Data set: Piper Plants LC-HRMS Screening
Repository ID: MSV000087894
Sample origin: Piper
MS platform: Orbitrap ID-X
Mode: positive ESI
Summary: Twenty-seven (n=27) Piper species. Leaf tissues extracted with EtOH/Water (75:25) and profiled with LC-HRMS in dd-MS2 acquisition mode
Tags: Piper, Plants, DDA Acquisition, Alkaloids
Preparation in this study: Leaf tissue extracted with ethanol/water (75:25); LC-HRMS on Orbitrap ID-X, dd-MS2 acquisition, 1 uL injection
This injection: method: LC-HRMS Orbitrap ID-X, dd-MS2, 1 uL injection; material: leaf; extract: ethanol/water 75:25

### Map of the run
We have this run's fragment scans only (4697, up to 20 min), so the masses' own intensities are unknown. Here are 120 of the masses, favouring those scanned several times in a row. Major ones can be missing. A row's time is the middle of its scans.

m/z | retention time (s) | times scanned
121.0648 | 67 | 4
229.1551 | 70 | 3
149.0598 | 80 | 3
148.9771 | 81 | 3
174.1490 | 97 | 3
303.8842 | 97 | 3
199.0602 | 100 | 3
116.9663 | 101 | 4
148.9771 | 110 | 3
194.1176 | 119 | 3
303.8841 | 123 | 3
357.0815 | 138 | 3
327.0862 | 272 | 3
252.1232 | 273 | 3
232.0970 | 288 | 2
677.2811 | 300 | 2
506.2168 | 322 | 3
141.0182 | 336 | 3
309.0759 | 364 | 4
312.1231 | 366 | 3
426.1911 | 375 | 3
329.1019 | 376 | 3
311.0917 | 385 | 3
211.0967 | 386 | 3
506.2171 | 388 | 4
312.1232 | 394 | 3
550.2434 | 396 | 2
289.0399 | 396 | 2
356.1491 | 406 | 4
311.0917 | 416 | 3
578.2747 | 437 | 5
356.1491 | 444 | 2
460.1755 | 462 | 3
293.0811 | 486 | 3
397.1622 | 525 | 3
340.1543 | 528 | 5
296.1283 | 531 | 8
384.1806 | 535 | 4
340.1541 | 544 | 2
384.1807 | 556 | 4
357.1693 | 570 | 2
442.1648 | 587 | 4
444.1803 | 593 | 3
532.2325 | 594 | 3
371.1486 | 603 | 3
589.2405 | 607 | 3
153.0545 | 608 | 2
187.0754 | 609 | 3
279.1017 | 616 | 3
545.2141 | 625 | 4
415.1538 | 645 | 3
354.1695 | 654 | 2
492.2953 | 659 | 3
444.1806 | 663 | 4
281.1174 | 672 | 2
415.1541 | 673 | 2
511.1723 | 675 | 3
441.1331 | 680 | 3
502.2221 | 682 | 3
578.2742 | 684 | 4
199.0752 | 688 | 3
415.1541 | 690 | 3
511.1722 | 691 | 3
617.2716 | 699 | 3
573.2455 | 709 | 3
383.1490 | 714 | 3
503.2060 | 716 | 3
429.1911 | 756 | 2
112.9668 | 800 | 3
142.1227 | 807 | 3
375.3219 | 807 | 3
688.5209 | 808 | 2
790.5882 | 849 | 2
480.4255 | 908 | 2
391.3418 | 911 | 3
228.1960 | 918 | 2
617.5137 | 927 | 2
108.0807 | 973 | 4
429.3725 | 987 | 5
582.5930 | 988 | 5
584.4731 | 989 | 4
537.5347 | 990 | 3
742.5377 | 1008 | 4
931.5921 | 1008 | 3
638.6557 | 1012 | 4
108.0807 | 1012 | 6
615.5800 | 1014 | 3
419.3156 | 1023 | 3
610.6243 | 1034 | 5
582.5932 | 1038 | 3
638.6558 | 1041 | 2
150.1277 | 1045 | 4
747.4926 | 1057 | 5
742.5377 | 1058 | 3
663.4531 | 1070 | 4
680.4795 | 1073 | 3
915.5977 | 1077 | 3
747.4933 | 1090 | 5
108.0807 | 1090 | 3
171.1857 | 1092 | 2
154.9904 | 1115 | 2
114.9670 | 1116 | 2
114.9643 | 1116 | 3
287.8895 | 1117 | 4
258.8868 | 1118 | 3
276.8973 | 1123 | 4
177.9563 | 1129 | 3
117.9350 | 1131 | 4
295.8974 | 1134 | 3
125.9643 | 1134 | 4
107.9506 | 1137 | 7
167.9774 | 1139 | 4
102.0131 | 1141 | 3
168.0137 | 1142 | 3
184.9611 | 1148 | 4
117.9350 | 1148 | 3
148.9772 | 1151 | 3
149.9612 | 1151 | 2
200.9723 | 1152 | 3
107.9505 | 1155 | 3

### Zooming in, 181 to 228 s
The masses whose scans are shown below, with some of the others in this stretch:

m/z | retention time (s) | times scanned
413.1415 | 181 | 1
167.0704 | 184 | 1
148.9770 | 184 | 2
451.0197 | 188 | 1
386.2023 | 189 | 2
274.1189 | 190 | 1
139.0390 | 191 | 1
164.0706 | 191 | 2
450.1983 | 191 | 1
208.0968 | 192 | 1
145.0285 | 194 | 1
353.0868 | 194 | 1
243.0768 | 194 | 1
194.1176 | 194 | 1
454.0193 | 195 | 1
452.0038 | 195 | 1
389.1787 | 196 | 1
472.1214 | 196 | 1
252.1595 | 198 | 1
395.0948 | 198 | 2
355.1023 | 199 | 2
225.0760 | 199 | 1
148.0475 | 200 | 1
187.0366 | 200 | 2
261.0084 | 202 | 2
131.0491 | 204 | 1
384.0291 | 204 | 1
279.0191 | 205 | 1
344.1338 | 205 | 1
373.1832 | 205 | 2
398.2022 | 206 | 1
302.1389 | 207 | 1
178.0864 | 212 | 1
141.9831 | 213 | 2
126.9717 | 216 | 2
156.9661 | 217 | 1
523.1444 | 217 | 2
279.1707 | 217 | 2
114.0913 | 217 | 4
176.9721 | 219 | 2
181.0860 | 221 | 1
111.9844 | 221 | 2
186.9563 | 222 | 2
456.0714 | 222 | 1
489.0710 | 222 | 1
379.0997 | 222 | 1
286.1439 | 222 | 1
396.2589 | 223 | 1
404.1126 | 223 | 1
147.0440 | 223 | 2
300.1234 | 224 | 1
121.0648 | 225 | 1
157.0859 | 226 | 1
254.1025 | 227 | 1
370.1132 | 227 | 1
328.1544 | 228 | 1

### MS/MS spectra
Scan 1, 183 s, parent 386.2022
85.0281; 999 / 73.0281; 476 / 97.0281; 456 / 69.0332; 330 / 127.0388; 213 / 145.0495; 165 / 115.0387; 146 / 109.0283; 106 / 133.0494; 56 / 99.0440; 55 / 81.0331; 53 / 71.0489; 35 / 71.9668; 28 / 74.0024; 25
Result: C15H32NO10+; most likely C15H28O10 as [M+NH4]+. No structure assigned.
Annotated peaks: 69.0332 C4H5O+; 73.0281 C3H5O2+; 81.0331 C5H5O+; 85.0281 C4H5O2+; 97.0281 C5H5O2+; 99.0440 C5H7O2+; 109.0283 C6H5O2+; 115.0387 C5H7O3+; 127.0388 C6H7O3+; 133.0494 C5H9O4+; 145.0495 C6H9O4+

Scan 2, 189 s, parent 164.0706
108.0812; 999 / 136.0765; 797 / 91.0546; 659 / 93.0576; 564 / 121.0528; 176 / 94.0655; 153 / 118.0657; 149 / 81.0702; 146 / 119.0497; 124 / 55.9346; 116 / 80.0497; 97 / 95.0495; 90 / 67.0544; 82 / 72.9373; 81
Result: The ion is C9H10NO2+.
Annotated peaks: 67.0544 C5H7+ (C4H3NO2 lost); 80.0497 C5H6N+ (C4H4O2 lost); 81.0702 C6H9+ (C3HNO2 lost); 91.0546 C7H7+ (C2H3NO2 lost); 93.0576 C6H7N+•; 94.0655 C6H8N+ (C3H2O2 lost); 95.0495 C6H7O+ (C3H3NO lost); 108.0812 C7H10N+ (C2O2 lost); 118.0657 C8H8N+ (CH2O2 lost); 119.0497 C8H7O+ (CH3NO lost); 121.0528 C7H7NO+•

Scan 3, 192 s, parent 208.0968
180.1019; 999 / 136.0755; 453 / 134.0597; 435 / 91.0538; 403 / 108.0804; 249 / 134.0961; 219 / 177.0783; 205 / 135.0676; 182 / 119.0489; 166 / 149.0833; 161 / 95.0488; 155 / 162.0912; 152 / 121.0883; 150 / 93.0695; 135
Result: C11H14NO3+; most likely C11H13NO3 as [M+H]+. No structure assigned.
Annotated peaks: 91.0538 C7H7+; 93.0695 C7H9+; 95.0488 C6H7O+; 108.0804 C7H10N+; 119.0489 C8H7O+ (C3H7NO2 lost); 121.0883 C8H11N+•; 134.0597 C8H8NO+ (C3H6O2 lost); 134.0961 C9H12N+ (C2H2O3 lost); 135.0676 C8H9NO+•; 136.0755 C8H10NO+ (C3H4O2 lost); 149.0833 C9H11NO+•; 162.0912 C10H12NO+ (CH2O2 lost); 177.0783 C10H11NO2+•; 180.1019 C10H14NO2+ (CO lost)

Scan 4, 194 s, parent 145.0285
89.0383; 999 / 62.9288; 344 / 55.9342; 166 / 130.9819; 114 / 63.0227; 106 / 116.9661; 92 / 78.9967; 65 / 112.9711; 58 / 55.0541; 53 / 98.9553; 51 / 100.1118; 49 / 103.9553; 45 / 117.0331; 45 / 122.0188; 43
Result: Ion formula probably C9H5O2+.
Annotated peaks: 63.0227 C5H3+ (C4H2O2 lost); 89.0383 C7H5+ (C2O2 lost); 117.0331 C8H5O+ (CO lost)

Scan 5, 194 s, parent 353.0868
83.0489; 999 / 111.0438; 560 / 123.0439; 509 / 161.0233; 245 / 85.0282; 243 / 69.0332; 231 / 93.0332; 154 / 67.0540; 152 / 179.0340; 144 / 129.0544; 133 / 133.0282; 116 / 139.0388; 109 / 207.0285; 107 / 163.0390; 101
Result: C16H17O9+; most likely C16H16O9 as [M+H]+. No structure assigned.
Annotated peaks: 67.0540 C5H7+; 69.0332 C4H5O+; 83.0489 C5H7O+; 85.0282 C4H5O2+; 93.0332 C6H5O+; 111.0438 C6H7O2+; 123.0439 C7H7O2+; 129.0544 C6H9O3+; 133.0282 C8H5O2+; 139.0388 C7H7O3+; 161.0233 C9H5O3+; 163.0390 C9H7O3+; 179.0340 C9H7O4+; 207.0285 C10H7O5+
Structure candidates for C16H16O9 [M+H]+, most likely first: Chlorogenoquinone (Not validated), O=C(C=CC1=CC(=O)C(=O)C=C1)OC1CC(O)(C(=O)O)CC(O)C1O, p=0.17; none of these, p=0.83

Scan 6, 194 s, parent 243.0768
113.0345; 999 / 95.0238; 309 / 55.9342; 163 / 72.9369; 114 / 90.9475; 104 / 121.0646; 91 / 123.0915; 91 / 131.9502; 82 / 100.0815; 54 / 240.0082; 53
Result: Low-mass fragments fit 121.0646 C8H9O+, 95.0238 C4H3N2O+. Formula candidates: C13H11N2O3+, score 0.41.

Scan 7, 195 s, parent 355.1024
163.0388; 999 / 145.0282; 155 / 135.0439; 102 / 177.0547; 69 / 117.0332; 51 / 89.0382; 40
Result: Level 2: Chlorogenic Acid | C16H18O9 | [M+H]+ | O=C(C=Cc1ccc(O)c(O)c1)OC1CC(O)(C(=O)O)CC(O)C1O Alternative with the same formula: Cryptochlorogenic acid (O=C(C=Cc1ccc(O)c(O)c1)OC1C(O)CC(O)(C(=O)O)CC1O). (Organooxygen compounds).
Annotated peaks: 89.0382 C7H5+; 117.0332 C8H5O+; 135.0439 C8H7O2+; 145.0282 C9H5O2+; 163.0388 C9H7O3+

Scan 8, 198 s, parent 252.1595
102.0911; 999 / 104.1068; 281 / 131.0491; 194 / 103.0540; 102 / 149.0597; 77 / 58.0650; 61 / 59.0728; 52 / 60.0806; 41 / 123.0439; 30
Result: C14H22NO3+; most likely C14H22NO3 as [M]+. No structure assigned.
Annotated peaks: 58.0650 C3H8N+; 60.0806 C3H10N+; 102.0911 C5H12NO+; 103.0540 C8H7+; 104.1068 C5H14NO+; 131.0491 C9H7O+; 149.0597 C9H9O2+
Structure candidates for C14H22NO3 [M]+, most likely first: C[N+](C)(C)CCOCC=Cc1ccc(O)c(O)c1 (in silico), p=0.11; none of these, p=0.89

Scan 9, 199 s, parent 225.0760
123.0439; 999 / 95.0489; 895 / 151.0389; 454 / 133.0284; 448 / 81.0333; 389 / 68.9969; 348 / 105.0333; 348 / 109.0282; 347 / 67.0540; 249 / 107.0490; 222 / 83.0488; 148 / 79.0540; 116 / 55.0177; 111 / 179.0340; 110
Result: C11H13O5+; most likely C11H12O5 as [M+H]+. No structure assigned.
Annotated peaks: 55.0177 C3H3O+; 67.0540 C5H7+; 68.9969 C3HO2+; 79.0540 C6H7+; 81.0333 C5H5O+; 83.0488 C5H7O+; 95.0489 C6H7O+; 105.0333 C7H5O+; 107.0490 C7H7O+; 109.0282 C6H5O2+; 123.0439 C7H7O2+; 133.0284 C8H5O2+ (C3H8O3 lost); 151.0389 C8H7O3+ (C3H6O2 lost); 179.0340 C9H7O4+ (C2H6O lost)

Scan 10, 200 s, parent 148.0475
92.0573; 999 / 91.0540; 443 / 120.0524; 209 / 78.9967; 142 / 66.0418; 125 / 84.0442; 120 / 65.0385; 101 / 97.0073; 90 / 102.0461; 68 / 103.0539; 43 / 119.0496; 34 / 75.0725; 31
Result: The ion is C9H7O2+. The selected precursor is its M+1 isotope peak.

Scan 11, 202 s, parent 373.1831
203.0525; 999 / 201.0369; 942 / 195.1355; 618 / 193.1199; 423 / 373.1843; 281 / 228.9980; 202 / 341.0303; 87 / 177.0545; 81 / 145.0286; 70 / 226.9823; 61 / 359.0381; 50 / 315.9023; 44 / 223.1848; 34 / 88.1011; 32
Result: C16H30NaO8+; most likely C16H30O8 as [M+Na]+. No structure assigned. Likely class: Fatty Acyls.
Annotated peaks: 145.0286 C9H5O2+; 177.0545 C10H9O3+; 193.1199 C10H18NaO2+; 195.1355 C10H20NaO2+; 201.0369 C6H10NaO6+; 203.0525 C6H12NaO6+; 373.1843 C16H30NaO8+ precursor

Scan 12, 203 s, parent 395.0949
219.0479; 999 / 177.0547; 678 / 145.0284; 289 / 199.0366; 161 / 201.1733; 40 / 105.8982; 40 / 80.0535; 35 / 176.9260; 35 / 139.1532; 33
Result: C16H20NaO10+; most likely C16H20O10 as [M+Na]+. No structure assigned.
Annotated peaks: 145.0284 C9H5O2+; 177.0547 C10H9O3+; 199.0366 C10H8NaO3+; 219.0479 C6H12NaO7+
Structure candidates for C16H20O10 [M+Na]+, most likely first: COc1cc(C=CC(=O)OC(C(=O)O)C(O)C(O)C(O)CO)ccc1O, p=0.10; COc1cc(C=CC(=O)OC(=O)C(O)C(O)C(O)C(O)CO)ccc1O, p=0.03; COc1cc(C=CC(=O)OCC(O)C(O)C(O)C(O)C(=O)O)ccc1O (in silico), p=0.03; none of these, p=0.84

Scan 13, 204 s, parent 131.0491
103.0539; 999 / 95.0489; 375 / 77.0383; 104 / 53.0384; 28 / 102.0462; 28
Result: The ion is C9H7O+. May be an in-source fragment.
Annotated peaks: 77.0383 C6H5+ (C3H2O lost); 103.0539 C8H7+ (CO lost)

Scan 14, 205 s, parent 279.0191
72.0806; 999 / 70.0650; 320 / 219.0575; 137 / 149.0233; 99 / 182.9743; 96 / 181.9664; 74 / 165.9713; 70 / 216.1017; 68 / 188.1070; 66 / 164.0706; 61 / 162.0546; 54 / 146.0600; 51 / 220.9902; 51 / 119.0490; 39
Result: Low-mass fragments fit 72.0806 C4H10N+, 70.0650 C4H8N+. Possible markers: 70.0650 (proline immonium).

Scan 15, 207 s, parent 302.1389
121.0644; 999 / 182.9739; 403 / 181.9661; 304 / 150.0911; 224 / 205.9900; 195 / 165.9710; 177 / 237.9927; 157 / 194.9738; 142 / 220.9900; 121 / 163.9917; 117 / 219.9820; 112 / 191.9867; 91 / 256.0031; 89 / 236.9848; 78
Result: C17H20NO4+; most likely C17H19NO4 as [M+H]+. No structure assigned. Much of the strong signal is not assigned to this ion.

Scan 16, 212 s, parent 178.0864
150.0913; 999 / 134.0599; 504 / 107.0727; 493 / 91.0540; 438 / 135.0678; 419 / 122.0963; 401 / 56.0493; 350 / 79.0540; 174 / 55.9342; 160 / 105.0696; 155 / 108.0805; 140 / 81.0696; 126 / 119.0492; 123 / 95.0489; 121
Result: The ion is C10H12NO2+.
Annotated peaks: 56.0493 C3H6N+; 79.0540 C6H7+ (C4H5NO2 lost); 81.0696 C6H9+ (C4H3NO2 lost); 91.0540 C7H7+ (C3H5NO2 lost); 95.0489 C6H7O+ (C4H5NO lost); 105.0696 C8H9+ (C2H3NO2 lost); 107.0727 C7H9N+•; 108.0805 C7H10N+ (C3H2O2 lost); 119.0492 C8H7O+ (C2H5NO lost); 122.0963 C8H12N+ (C2O2 lost); 134.0599 C8H8NO+ (C2H4O lost); 135.0678 C8H9NO+•; 150.0913 C9H12NO+ (CO lost)

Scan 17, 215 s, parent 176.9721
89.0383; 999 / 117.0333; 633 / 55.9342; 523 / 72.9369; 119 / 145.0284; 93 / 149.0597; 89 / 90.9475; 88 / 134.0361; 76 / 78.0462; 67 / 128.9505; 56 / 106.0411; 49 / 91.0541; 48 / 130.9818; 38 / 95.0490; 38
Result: Reads as inorganic or metal-containing ion.

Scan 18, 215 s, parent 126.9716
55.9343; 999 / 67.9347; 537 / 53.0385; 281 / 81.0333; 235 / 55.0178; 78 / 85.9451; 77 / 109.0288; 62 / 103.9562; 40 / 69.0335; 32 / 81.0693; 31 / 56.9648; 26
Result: Reads as iron adduct ion (FeC3H5NO+).

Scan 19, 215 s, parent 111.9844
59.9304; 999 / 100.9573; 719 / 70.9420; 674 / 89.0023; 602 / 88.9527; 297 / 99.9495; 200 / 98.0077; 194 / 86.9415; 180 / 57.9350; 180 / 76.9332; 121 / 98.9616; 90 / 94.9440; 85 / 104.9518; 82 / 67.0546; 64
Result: Reads as inorganic or metal-containing ion.

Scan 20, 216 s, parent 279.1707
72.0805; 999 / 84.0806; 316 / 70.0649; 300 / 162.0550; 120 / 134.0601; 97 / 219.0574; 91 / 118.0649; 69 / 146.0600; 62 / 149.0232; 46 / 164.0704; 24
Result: Tentatively Feruloylcadaverine, COc1cc(C=CC(=O)NCCCCCN)ccc1O (C15H22N2O3, [M+H]+). A better scan would help confirm this.
Annotated peaks: 70.0649 C4H8N+; 72.0805 C4H10N+; 84.0806 C5H10N+; 118.0649 C8H8N+; 134.0601 C8H8NO+; 146.0600 C9H8NO+; 149.0232 C8H5O3+; 162.0550 C9H8NO2+
Structure candidates for C15H22N2O3 [M+H]+, most likely first: Feruloylcadaverine, COc1cc(C=CC(=O)NCCCCCN)ccc1O, p=0.57; none of these, p=0.43

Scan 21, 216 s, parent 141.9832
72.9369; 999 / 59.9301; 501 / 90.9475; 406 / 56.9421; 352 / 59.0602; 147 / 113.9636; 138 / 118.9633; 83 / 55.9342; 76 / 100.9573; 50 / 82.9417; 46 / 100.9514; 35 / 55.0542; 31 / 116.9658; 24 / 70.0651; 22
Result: Reads as inorganic or metal-containing ion.

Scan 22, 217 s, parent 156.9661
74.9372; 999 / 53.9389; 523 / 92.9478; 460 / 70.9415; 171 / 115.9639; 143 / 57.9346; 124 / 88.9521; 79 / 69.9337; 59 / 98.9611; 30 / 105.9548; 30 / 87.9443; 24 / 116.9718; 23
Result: Reads as inorganic or metal-containing ion.

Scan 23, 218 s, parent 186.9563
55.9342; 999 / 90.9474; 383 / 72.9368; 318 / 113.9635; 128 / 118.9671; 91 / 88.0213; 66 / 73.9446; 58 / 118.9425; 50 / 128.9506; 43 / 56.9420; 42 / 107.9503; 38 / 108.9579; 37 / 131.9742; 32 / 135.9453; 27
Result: Reads as inorganic or metal-containing ion.

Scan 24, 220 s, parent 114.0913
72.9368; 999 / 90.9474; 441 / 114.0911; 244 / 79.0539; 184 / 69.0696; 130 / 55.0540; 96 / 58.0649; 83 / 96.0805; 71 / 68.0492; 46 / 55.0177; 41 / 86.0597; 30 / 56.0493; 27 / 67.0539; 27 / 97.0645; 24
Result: The ion is C6H12NO+. Much of the strong signal is not assigned to this ion.

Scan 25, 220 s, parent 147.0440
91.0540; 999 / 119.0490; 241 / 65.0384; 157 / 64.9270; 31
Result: The ion is C9H7O2+.
Annotated peaks: 65.0384 C5H5+ (C4H2O2 lost); 91.0540 C7H7+ (C2O2 lost); 119.0490 C8H7O+ (CO lost)

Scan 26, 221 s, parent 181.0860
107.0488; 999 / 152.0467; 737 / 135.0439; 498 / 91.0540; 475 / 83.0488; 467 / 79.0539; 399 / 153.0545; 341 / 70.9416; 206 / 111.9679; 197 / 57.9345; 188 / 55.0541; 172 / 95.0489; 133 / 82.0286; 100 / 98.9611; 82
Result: C10H13O3+; most likely C10H12O3 as [M+H]+. No structure assigned.
Annotated peaks: 55.0541 C4H7+; 79.0539 C6H7+; 83.0488 C5H7O+ (C5H6O2 lost); 91.0540 C7H7+ (C3H6O3 lost); 95.0489 C6H7O+ (C4H6O2 lost); 107.0488 C7H7O+ (C3H6O2 lost); 135.0439 C8H7O2+ (C2H6O lost); 152.0467 C8H8O3+•; 153.0545 C8H9O3+ (C2H4 lost)

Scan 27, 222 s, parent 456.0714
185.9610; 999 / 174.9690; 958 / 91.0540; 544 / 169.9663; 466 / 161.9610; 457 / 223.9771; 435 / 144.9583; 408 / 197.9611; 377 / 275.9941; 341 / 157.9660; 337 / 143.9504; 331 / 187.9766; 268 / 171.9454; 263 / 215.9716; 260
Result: Reads as inorganic or metal-containing ion.

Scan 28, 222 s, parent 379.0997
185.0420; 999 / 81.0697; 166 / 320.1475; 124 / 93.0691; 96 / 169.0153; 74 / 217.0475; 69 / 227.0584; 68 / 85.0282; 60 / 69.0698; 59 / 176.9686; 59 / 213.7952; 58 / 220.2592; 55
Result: C16H20NaO9+; most likely C16H20O9 as [M+Na]+. No structure assigned.
Annotated peaks: 69.0698 C5H9+; 81.0697 C6H9+; 85.0282 C4H5O2+; 93.0691 C7H9+; 185.0420 C6H10NaO5+; 217.0475 C10H10NaO4+
Structure candidates for C16H20O9 [M+Na]+, most likely first: COc1cc(C=CC(=O)O)ccc1OC1OC(CO)C(O)C(O)C1O, p=0.16; COc1ccc(C=CC(=O)O)c(OC2OC(CO)C(O)C(O)C2O)c1, p=0.04; none of these, p=0.80

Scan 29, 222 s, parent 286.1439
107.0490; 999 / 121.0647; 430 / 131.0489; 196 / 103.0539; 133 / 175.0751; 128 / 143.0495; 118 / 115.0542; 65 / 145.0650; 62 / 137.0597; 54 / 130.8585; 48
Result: C17H19NO3, [M+H]+: Coclaurine or an isomer (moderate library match). COc1cc2c(cc1O)C(Cc1ccc(O)cc1)NCC2. (Organoheterocyclic compounds / Isoquinolines and derivatives).
Annotated peaks: 103.0539 C8H7+; 107.0490 C7H7O+; 115.0542 C9H7+; 121.0647 C8H9O+; 131.0489 C9H7O+; 137.0597 C8H9O2+; 143.0495 C10H7O+; 145.0650 C10H9O+; 175.0751 C11H11O2+

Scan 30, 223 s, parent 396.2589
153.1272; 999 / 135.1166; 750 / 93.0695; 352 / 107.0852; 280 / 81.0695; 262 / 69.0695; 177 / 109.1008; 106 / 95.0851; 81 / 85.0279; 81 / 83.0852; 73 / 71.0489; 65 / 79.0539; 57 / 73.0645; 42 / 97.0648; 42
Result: C18H38NO8+; most likely C18H34O8 as [M+NH4]+. No structure assigned.
Annotated peaks: 69.0695 C5H9+; 71.0489 C4H7O+; 73.0645 C4H9O+; 79.0539 C6H7+; 81.0695 C6H9+; 83.0852 C6H11+; 85.0279 C4H5O2+; 93.0695 C7H9+; 95.0851 C7H11+; 97.0648 C6H9O+; 107.0852 C8H11+; 109.1008 C8H13+; 135.1166 C10H15+; 153.1272 C10H17O+

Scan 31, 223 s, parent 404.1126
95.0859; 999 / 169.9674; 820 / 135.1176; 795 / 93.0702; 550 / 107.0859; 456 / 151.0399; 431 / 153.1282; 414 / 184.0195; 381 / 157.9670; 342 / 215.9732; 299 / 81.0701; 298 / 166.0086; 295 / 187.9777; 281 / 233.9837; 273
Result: Low-mass fragments fit 81.0701 C6H9+.

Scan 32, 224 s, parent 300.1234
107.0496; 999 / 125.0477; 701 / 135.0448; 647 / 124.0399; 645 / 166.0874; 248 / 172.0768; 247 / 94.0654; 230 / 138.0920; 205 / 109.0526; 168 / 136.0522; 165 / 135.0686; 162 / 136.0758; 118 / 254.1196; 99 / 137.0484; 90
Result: Ion formula probably C17H18NO4+.
Annotated peaks: 94.0654 C6H8N+; 107.0496 C7H7O+; 124.0399 C6H6NO2+; 125.0477 C6H7NO2+•; 135.0448 C8H7O2+; 135.0686 C8H9NO+•; 136.0522 C8H8O2+•; 136.0758 C8H10NO+; 138.0920 C8H12NO+

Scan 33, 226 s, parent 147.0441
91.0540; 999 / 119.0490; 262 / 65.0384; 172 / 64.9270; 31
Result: The ion is C9H7O2+.
Annotated peaks: 65.0384 C5H5+ (C4H2O2 lost); 91.0540 C7H7+ (C2O2 lost); 119.0490 C8H7O+ (CO lost)

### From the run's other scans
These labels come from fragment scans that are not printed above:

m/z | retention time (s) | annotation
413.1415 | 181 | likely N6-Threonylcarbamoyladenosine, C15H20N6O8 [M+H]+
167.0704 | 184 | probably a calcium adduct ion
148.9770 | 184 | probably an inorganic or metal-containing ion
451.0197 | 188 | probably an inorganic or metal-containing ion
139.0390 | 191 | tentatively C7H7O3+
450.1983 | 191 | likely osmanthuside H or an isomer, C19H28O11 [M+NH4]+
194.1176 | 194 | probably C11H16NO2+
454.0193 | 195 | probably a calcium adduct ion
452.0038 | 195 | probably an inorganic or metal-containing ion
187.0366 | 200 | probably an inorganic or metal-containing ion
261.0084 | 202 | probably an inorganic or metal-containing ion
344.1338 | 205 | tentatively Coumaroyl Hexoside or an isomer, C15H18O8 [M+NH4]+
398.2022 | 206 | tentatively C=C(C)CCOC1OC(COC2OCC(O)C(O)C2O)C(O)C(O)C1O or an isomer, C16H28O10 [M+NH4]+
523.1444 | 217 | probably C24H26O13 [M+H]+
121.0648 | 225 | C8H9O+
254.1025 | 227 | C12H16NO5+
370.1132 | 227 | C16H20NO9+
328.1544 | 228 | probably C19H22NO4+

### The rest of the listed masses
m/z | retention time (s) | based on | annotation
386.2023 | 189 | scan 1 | probably C15H28O10 [M+NH4]+
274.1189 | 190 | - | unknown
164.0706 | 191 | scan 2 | C9H10NO2+
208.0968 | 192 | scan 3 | probably C11H13NO3 [M+H]+
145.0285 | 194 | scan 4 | tentatively C9H5O2+
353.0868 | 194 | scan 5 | probably C16H16O9 [M+H]+
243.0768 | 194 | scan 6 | unknown
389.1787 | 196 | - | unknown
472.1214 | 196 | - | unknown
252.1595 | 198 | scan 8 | probably C14H22NO3 [M]+
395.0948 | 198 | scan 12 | probably C16H20O10 [M+Na]+
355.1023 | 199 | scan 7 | putatively Chlorogenic Acid or an isomer, C16H18O9 [M+H]+
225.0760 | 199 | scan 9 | probably C11H12O5 [M+H]+
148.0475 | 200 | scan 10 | perhaps an isotope peak of C9H7O2+
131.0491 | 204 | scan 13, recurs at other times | C9H7O+ (perhaps background, or a peak's tail)
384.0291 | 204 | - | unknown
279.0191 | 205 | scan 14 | unknown
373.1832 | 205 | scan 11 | probably C16H30O8 [M+Na]+
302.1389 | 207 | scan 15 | probably C17H19NO4 [M+H]+ (the spectrum may be mixed)
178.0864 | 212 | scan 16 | C10H12NO2+
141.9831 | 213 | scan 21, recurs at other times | probably an inorganic or metal-containing ion (perhaps background, or a peak's tail)
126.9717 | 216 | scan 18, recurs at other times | probably an iron adduct ion (perhaps background, or a peak's tail)
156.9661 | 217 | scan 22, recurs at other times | probably an inorganic or metal-containing ion (perhaps background, or a peak's tail)
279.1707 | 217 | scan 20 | tentatively Feruloylcadaverine, C15H22N2O3 [M+H]+
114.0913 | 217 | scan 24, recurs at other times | probably C6H12NO+ (the spectrum may be mixed) (perhaps background, or a peak's tail)
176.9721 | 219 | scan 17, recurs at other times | probably an inorganic or metal-containing ion (perhaps background, or a peak's tail)
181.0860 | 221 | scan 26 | probably C10H12O3 [M+H]+
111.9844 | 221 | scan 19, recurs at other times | probably an inorganic or metal-containing ion (perhaps background, or a peak's tail)
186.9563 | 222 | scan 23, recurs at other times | probably an inorganic or metal-containing ion (perhaps background, or a peak's tail)
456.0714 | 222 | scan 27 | probably an inorganic or metal-containing ion
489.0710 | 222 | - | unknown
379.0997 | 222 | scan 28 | probably C16H20O9 [M+Na]+
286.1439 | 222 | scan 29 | tentatively Coclaurine or an isomer, C17H19NO3 [M+H]+
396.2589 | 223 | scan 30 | probably C18H34O8 [M+NH4]+
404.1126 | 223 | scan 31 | unknown
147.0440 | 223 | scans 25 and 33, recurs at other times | C9H7O2+ (perhaps background, or a peak's tail)
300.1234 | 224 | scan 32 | tentatively C17H18NO4+
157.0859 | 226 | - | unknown